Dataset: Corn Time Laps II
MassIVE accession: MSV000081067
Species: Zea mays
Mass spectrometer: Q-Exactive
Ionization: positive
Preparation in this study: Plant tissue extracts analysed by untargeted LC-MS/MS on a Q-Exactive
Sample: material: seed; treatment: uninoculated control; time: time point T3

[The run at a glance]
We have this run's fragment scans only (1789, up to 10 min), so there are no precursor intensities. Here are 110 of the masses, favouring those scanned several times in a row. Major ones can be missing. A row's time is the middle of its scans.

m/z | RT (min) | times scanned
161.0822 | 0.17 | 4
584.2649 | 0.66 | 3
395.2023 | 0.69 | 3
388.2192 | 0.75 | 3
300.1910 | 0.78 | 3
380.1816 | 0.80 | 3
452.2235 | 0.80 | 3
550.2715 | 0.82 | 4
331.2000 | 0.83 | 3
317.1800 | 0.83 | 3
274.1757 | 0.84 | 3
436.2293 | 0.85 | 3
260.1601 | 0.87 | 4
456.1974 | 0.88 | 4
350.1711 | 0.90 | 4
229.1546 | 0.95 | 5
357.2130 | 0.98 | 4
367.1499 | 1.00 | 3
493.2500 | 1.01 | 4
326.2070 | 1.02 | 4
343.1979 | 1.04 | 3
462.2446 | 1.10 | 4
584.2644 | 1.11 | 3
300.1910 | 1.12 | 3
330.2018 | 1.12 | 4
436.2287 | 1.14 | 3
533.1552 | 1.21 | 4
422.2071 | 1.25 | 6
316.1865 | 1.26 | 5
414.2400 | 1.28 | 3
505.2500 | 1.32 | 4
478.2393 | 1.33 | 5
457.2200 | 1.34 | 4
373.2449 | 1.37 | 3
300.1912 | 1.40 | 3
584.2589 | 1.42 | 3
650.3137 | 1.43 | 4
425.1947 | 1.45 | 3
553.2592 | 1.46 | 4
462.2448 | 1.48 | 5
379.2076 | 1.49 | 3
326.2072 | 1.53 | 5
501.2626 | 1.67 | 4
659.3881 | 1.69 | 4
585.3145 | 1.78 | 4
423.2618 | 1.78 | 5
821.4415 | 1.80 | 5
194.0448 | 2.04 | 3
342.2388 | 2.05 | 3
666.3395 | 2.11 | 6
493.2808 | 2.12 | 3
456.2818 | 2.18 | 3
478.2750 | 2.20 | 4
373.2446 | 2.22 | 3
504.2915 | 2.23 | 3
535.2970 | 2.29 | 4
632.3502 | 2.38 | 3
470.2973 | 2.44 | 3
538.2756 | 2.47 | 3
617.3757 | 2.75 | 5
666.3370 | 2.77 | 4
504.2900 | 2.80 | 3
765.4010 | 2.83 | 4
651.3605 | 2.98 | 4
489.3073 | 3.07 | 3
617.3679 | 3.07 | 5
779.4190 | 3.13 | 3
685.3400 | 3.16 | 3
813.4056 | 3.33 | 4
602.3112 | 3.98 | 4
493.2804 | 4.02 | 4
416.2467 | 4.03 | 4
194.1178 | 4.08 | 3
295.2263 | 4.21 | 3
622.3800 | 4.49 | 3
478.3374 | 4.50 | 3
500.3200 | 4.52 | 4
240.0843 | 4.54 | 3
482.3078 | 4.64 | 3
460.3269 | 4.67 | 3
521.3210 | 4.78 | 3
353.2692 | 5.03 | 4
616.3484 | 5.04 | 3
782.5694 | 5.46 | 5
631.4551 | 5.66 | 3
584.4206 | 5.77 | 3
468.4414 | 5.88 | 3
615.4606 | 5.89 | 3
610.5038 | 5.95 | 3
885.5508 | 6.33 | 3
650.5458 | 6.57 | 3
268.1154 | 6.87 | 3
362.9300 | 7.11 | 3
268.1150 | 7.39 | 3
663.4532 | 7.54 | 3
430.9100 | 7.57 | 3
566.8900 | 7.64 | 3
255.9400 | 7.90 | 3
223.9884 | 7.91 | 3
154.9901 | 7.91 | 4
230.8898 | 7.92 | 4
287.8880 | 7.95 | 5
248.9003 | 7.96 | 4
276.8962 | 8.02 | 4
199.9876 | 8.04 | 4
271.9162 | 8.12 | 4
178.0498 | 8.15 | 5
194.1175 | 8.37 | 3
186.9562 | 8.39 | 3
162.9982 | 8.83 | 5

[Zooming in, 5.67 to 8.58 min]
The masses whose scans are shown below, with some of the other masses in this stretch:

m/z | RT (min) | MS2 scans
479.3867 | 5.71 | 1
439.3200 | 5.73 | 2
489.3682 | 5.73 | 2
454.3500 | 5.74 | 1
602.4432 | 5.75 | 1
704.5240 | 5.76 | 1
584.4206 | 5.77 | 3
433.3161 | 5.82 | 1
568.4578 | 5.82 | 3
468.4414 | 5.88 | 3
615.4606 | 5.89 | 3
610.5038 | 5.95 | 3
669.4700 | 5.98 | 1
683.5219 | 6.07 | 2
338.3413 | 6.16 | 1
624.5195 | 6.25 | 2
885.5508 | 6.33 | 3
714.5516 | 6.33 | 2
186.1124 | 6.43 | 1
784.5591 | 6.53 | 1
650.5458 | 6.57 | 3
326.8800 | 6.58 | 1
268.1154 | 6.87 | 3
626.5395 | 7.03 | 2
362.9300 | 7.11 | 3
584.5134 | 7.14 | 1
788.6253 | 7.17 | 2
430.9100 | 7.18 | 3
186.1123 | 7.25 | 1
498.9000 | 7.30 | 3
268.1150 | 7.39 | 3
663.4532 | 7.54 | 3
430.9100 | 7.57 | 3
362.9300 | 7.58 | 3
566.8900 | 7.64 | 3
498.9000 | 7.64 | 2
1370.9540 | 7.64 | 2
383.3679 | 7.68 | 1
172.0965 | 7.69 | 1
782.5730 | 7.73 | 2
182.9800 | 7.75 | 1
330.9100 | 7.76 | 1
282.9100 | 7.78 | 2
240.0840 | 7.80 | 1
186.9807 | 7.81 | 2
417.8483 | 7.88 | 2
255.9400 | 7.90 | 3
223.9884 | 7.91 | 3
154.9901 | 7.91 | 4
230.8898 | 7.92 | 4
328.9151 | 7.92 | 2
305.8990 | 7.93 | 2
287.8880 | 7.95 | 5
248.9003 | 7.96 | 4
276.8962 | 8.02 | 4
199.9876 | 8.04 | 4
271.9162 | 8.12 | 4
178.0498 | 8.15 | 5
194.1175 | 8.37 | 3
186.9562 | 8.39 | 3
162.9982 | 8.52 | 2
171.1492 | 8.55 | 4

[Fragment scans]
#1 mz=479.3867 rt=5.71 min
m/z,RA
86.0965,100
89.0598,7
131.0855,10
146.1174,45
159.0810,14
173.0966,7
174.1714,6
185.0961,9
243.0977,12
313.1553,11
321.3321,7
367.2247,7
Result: Ion C28H51N2O4+, likely [M+H]+ of C28H50N2O4; structure open. This scan alone may not settle the call.
Fragment ions: m/z 185.0961 C13H13O+; m/z 173.0966 C12H13O+; m/z 159.0810 C11H11O+; m/z 146.1174 C7H16NO2+; m/z 131.0855 C10H11+; m/z 86.0965 C5H12N+

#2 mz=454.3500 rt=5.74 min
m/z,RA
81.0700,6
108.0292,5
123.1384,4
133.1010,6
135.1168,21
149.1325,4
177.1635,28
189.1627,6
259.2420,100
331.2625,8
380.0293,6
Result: Ion C26H48NO5+, likely [M+NH4]+ of C26H44O5; structure open. Likely class: Prenol lipids.
Candidates for C26H44O5 [M+NH4]+, with the chance of each: CC(C)C1=CC2CCC3C(C)(C(=O)OCCOCCOCCO)CCCC3(C)C2CC1 (in silico) (12%); something else (88%)
Fragment ions: m/z 259.2420 C19H31+ (loss of C7H17NO5); m/z 177.1635 C13H21+; m/z 149.1325 C11H17+; m/z 135.1168 C10H15+; m/z 133.1010 C10H13+; m/z 81.0700 C6H9+

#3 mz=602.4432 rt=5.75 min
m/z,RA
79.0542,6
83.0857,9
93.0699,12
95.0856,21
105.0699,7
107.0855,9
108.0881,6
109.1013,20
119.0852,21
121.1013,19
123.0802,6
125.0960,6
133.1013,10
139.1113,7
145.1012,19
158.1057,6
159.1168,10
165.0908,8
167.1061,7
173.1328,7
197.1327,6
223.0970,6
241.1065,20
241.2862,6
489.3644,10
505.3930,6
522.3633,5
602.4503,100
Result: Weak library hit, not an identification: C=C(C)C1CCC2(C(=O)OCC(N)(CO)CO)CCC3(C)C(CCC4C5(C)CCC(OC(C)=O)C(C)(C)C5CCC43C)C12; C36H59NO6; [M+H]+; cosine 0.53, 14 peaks. Tentative formulas, best first: C36H60NO6+ 0.26. By mass alone: 173.1328 C13H17+, 159.1168 C12H15+, 145.1012 C11H13+, 133.1013 C10H13+, 125.0960 C8H13O+, 121.1013 C9H13+, 119.0852 C9H11+, 109.1013 C8H13+, 107.0855 C8H11+, 105.0699 C8H9+, 95.0856 C7H11+, 93.0699 C7H9+, 83.0857 C6H11+, 79.0542 C6H7+.

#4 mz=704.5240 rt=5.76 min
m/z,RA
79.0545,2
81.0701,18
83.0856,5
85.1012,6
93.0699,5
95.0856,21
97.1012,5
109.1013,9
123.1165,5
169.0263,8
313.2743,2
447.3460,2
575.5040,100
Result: Ion formula C38H75NO8P+; adduct and structure open. Likely class: Glycerophospholipids.
Fragment ions: m/z 575.5040 C37H67O4+; m/z 169.0263 C4H10O5P+; m/z 123.1165 C9H15+; m/z 109.1013 C8H13+; m/z 97.1012 C7H13+; m/z 95.0856 C7H11+; m/z 93.0699 C7H9+; m/z 85.1012 C6H13+; m/z 83.0856 C6H11+; m/z 81.0701 C6H9+

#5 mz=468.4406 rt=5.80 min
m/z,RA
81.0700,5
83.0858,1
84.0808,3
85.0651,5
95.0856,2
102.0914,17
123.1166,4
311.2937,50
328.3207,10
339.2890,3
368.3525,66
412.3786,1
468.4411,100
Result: [M+H]+ of C29H57NO3; probably CCCCCCCCCCCCCCCCCC(=O)OCCN1C(C)(C)CC(O)CC1(C)C or a near isomer. Likely class: Fatty Acyls.
Fragment ions: m/z 468.4411 C29H58NO3+ precursor; m/z 368.3525 C23H46NO2+ (loss of C6H12O); m/z 328.3207 C20H42NO2+ (loss of C9H16O); m/z 311.2937 C20H39O2+ (loss of C9H19NO); m/z 123.1166 C9H15+; m/z 102.0914 C5H12NO+; m/z 85.0651 C5H9O+; m/z 84.0808 C5H10N+; m/z 81.0700 C6H9+

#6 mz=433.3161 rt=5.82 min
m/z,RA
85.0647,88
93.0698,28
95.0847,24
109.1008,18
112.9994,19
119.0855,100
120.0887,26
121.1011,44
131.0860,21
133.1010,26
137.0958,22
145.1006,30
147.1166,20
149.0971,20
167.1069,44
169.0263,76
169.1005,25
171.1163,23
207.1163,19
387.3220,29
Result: By mass alone: 171.1163 C13H15+, 169.1005 C13H13+, 147.1166 C11H15+, 145.1006 C11H13+, 133.1010 C10H13+, 131.0860 C10H11+, 121.1011 C9H13+, 119.0855 C9H11+, 109.1008 C8H13+, 93.0698 C7H9+.

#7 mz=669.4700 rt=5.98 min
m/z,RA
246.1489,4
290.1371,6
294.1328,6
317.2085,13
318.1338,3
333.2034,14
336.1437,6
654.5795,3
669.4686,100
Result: Tentative formulas, best first: C36H65N2O9+ 0.09.

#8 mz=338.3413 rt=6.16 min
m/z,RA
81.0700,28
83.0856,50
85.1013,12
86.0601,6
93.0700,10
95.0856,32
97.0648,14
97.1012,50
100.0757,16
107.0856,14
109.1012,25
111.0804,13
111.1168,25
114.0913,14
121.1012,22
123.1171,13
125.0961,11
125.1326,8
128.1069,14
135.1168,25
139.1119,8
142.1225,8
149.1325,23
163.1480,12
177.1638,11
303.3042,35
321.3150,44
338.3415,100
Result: Ion C22H44NO+, likely [M+H]+ of C22H43NO; structure open.
Fragment ions: m/z 338.3415 C22H44NO+ precursor; m/z 321.3150 C22H41O+ (loss of NH3); m/z 303.3042 C22H39+ (loss of H2O + NH3); m/z 177.1638 C13H21+; m/z 163.1480 C12H19+; m/z 149.1325 C11H17+; m/z 142.1225 C8H16NO+ (loss of C14H28); m/z 139.1119 C9H15O+ (loss of C13H29N); m/z 135.1168 C10H15+; m/z 128.1069 C7H14NO+; m/z 125.1326 C9H17+; m/z 125.0961 C8H13O+; m/z 123.1171 C9H15+; m/z 121.1012 C9H13+; m/z 114.0913 C6H12NO+; m/z 111.1168 C8H15+; m/z 111.0804 C7H11O+; m/z 109.1012 C8H13+; m/z 107.0856 C8H11+; m/z 100.0757 C5H10NO+; m/z 97.1012 C7H13+; m/z 97.0648 C6H9O+; m/z 95.0856 C7H11+; m/z 93.0700 C7H9+; m/z 86.0601 C4H8NO+; m/z 85.1013 C6H13+; m/z 83.0856 C6H11+; m/z 81.0700 C6H9+

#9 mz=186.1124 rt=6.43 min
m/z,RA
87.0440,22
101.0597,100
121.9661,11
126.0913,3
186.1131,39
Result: Ion formula C9H16NO3+; adduct and structure open.
Fragment ions: m/z 186.1131 C9H16NO3+ precursor; m/z 101.0597 C5H9O2+ (loss of C4H7NO); m/z 87.0440 C4H7O2+ (loss of C5H9NO)

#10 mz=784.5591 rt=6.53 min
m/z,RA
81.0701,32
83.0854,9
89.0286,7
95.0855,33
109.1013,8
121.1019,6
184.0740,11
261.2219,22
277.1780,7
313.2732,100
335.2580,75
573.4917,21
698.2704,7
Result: By mass alone: 121.1019 C9H13+, 109.1013 C8H13+, 95.0855 C7H11+, 83.0854 C6H11+, 81.0701 C6H9+.

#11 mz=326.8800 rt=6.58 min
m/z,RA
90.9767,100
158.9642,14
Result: Likely inorganic or metal-containing ion.

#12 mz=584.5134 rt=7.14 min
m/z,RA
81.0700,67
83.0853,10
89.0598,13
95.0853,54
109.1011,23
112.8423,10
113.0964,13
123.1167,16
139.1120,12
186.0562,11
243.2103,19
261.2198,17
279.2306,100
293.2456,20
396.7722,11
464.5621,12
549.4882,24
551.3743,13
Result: Tentative formulas, best first: C37H66N3O2+ 0.09. By mass alone: 139.1120 C9H15O+, 123.1167 C9H15+, 113.0964 C7H13O+, 109.1011 C8H13+, 95.0853 C7H11+, 89.0598 C4H9O2+, 83.0853 C6H11+, 81.0700 C6H9+.

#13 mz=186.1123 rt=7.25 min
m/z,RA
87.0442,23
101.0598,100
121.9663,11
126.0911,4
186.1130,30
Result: Ion formula C9H16NO3+; adduct and structure open.
Fragment ions: m/z 186.1130 C9H16NO3+ precursor; m/z 126.0911 C7H12NO+ (loss of C2H4O2); m/z 101.0598 C5H9O2+ (loss of C4H7NO); m/z 87.0442 C4H7O2+ (loss of C5H9NO)

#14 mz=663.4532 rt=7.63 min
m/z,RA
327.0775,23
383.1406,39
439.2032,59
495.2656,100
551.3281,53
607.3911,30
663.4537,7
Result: Putatively Tris(2,4-di-tert-butylphenyl)phosphate (C42H63O4P, [M+H]+): CC(C)(C)c1ccc(OP(=O)(Oc2ccc(C(C)(C)C)cc2C(C)(C)C)Oc2ccc(C(C)(C)C)cc2C(C)(C)C)c(C(C)(C)C)c1. Class: Organic acids and derivatives / Organic phosphoric acids and derivatives.
Fragment ions: m/z 663.4537 C42H64O4P+ precursor; m/z 607.3911 C38H56O4P+ (loss of C4H8); m/z 551.3281 C34H48O4P+ (loss of C8H16); m/z 495.2656 C30H40O4P+ (loss of C12H24); m/z 439.2032 C26H32O4P+; m/z 383.1406 C22H24O4P+

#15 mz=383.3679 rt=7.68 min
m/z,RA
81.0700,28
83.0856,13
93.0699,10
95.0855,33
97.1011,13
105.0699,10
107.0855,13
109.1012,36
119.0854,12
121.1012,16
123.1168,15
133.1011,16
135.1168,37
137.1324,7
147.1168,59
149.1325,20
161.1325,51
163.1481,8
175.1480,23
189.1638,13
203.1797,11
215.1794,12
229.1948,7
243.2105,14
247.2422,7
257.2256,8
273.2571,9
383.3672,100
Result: Ion formula C28H47+; adduct and structure open. Likely class: Steroids and steroid derivatives.
Candidates, with the chance of each: Campesterol, CC(C)C(C)CCC(C)C1CCC2C3CC=C4CC(O)CCC4(C)C3CCC12C as [M+H-H2O]+ (26%); 6alpha-hydroxycampestanol, CC(C)C(C)CCC(C)C1CCC2C3CC(O)C4CC(O)CCC4(C)C3CCC12C as [M+H-2H2O]+ (4%); something else (70%)
Fragment ions: m/z 383.3672 C28H47+ precursor; m/z 273.2571 C20H33+ (loss of C8H14); m/z 257.2256 C19H29+ (loss of C9H18); m/z 247.2422 C18H31+ (loss of C10H16); m/z 243.2105 C18H27+ (loss of C10H20); m/z 229.1948 C17H25+ (loss of C11H22); m/z 215.1794 C16H23+ (loss of C12H24); m/z 203.1797 C15H23+ (loss of C13H24); m/z 189.1638 C14H21+ (loss of C14H26); m/z 175.1480 C13H19+; m/z 163.1481 C12H19+; m/z 161.1325 C12H17+; m/z 149.1325 C11H17+; m/z 147.1168 C11H15+; m/z 137.1324 C10H17+; m/z 135.1168 C10H15+; m/z 133.1011 C10H13+; m/z 123.1168 C9H15+; m/z 121.1012 C9H13+; m/z 119.0854 C9H11+; m/z 109.1012 C8H13+; m/z 107.0855 C8H11+; m/z 105.0699 C8H9+; m/z 97.1011 C7H13+; m/z 95.0855 C7H11+; m/z 93.0699 C7H9+; m/z 83.0856 C6H11+; m/z 81.0700 C6H9+

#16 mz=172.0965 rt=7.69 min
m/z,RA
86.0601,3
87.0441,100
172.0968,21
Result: Ion formula C8H14NO3+; adduct and structure open.
Fragment ions: m/z 172.0968 C8H14NO3+ precursor; m/z 87.0441 C4H7O2+ (loss of C4H7NO)

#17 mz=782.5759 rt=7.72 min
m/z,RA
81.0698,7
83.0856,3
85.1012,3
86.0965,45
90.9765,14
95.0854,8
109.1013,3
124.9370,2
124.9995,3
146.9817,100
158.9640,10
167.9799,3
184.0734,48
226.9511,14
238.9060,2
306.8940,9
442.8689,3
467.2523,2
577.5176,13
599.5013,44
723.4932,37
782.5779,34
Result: By mass alone: 95.0854 C7H11+, 86.0965 C5H12N+, 81.0698 C6H9+.

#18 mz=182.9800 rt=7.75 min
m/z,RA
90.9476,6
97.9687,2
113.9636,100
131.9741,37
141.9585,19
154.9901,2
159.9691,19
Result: Likely inorganic or metal-containing ion.

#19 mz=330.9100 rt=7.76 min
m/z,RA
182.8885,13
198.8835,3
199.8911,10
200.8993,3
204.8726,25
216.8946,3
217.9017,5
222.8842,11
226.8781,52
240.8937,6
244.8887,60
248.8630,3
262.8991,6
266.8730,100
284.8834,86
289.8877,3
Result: Likely inorganic or metal-containing ion.

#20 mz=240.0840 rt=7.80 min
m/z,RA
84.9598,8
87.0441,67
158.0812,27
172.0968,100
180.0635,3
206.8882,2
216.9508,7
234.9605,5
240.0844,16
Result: Ion formula C9H15NNaO5+; adduct and structure open. This ion alone may not settle the call.
Fragment ions: m/z 240.0844 C9H15NNaO5+ precursor; m/z 172.0968 C8H14NO3+ (loss of CHNaO2); m/z 158.0812 C7H12NO3+ (loss of C2H3NaO2); m/z 87.0441 C4H7O2+ (loss of C5H8NNaO3)

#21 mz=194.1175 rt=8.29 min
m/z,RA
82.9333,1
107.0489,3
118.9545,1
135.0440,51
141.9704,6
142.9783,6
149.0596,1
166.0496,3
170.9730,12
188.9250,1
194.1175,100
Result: Ion formula C11H16NO2+; adduct and structure open.
Fragment ions: m/z 194.1175 C11H16NO2+ precursor; m/z 135.0440 C8H7O2+ (loss of C3H9N); m/z 107.0489 C7H7O+ (loss of C4H9NO)

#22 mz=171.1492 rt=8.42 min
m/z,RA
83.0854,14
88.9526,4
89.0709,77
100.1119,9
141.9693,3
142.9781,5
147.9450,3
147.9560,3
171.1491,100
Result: Ion C9H19N2O+, likely [M+H]+ of C9H18N2O; structure open.
Candidates for C9H18N2O [M+H]+, with the chance of each: 2-amino-N-cyclohexylpropanamide, CC(N)C(=O)NC1CCCCC1 (4%); 2-(methylamino)-N-(1-methylcyclopentyl)acetamide, CNCC(=O)NC1(C)CCCC1 (4%); 1-Cyclohexyl-3-ethylurea, CCNC(=O)NC1CCCCC1 (4%); something else (88%)
Fragment ions: m/z 171.1491 C9H19N2O+ precursor; m/z 100.1119 C6H14N+ (loss of C3H5NO); m/z 89.0709 C3H9N2O+ (loss of C6H10); m/z 83.0854 C6H11+ (loss of C3H8N2O)

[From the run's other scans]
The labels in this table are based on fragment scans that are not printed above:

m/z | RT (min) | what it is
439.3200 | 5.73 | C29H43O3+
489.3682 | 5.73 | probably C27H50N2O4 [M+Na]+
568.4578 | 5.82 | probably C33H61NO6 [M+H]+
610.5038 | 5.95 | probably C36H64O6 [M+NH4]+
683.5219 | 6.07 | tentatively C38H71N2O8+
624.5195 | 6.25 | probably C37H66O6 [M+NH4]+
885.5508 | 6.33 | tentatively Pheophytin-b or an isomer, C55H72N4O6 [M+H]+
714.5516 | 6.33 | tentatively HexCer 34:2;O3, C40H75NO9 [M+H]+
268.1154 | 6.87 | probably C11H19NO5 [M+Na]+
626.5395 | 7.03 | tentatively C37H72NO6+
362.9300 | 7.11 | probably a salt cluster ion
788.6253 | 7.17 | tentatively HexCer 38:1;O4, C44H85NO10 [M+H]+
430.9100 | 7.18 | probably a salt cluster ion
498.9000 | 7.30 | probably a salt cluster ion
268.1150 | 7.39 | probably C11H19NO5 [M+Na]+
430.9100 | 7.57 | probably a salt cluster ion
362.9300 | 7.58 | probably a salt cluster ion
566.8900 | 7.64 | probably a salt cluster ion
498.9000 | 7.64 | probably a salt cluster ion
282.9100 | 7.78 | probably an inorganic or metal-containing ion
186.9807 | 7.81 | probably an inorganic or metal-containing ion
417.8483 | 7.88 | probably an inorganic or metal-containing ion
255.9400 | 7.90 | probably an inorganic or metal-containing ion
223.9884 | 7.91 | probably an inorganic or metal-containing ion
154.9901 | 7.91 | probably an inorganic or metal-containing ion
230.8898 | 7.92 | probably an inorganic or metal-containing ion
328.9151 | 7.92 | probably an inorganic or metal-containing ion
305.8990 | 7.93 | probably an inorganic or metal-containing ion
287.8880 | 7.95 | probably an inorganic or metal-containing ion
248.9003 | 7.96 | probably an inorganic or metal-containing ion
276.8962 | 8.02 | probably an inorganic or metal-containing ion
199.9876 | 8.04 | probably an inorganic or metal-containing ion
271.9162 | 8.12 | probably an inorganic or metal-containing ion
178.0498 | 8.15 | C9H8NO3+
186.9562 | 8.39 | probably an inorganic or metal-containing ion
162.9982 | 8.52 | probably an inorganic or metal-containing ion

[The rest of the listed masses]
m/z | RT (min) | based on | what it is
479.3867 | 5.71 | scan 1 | probably C28H50N2O4 [M+H]+
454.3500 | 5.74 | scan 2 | probably C26H44O5 [M+NH4]+
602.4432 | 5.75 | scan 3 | unknown
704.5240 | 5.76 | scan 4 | C38H75NO8P+
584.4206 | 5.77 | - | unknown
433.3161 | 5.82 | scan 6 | unknown
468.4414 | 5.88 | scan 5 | likely CCCCCCCCCCCCCCCCCC(=O)OCCN1C(C)(C)CC(O)CC1(C)C or an isomer, C29H57NO3 [M+H]+, usually a lab contaminant
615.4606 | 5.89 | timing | probably [M+Na]+ of the molecule that gives 610.5038 (C36H64O6)
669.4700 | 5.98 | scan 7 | unknown
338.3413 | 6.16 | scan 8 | probably C22H43NO [M+H]+
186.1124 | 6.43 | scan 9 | C9H16NO3+
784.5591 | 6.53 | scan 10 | unknown
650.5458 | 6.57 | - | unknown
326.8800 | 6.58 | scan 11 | probably an inorganic or metal-containing ion
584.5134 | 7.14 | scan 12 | unknown
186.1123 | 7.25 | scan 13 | C9H16NO3+
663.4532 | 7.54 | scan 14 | putatively Tris(2,4-di-tert-butylphenyl)phosphate, C42H63O4P [M+H]+, usually a lab contaminant
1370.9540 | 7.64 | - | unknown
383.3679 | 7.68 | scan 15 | C28H47+
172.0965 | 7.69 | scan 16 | C8H14NO3+
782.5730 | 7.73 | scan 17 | unknown
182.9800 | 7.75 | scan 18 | probably an inorganic or metal-containing ion
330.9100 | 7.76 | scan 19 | probably an inorganic or metal-containing ion
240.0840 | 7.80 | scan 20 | probably C9H15NNaO5+
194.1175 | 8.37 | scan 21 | C11H16NO2+
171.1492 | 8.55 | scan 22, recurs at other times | probably C9H18N2O [M+H]+ (perhaps background, or a peak's tail)

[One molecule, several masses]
- At 5.95 min, 2 masses probably come from one molecule, C36H64O6: 610.5038 [M+NH4]+ and 615.4606 [M+Na]+.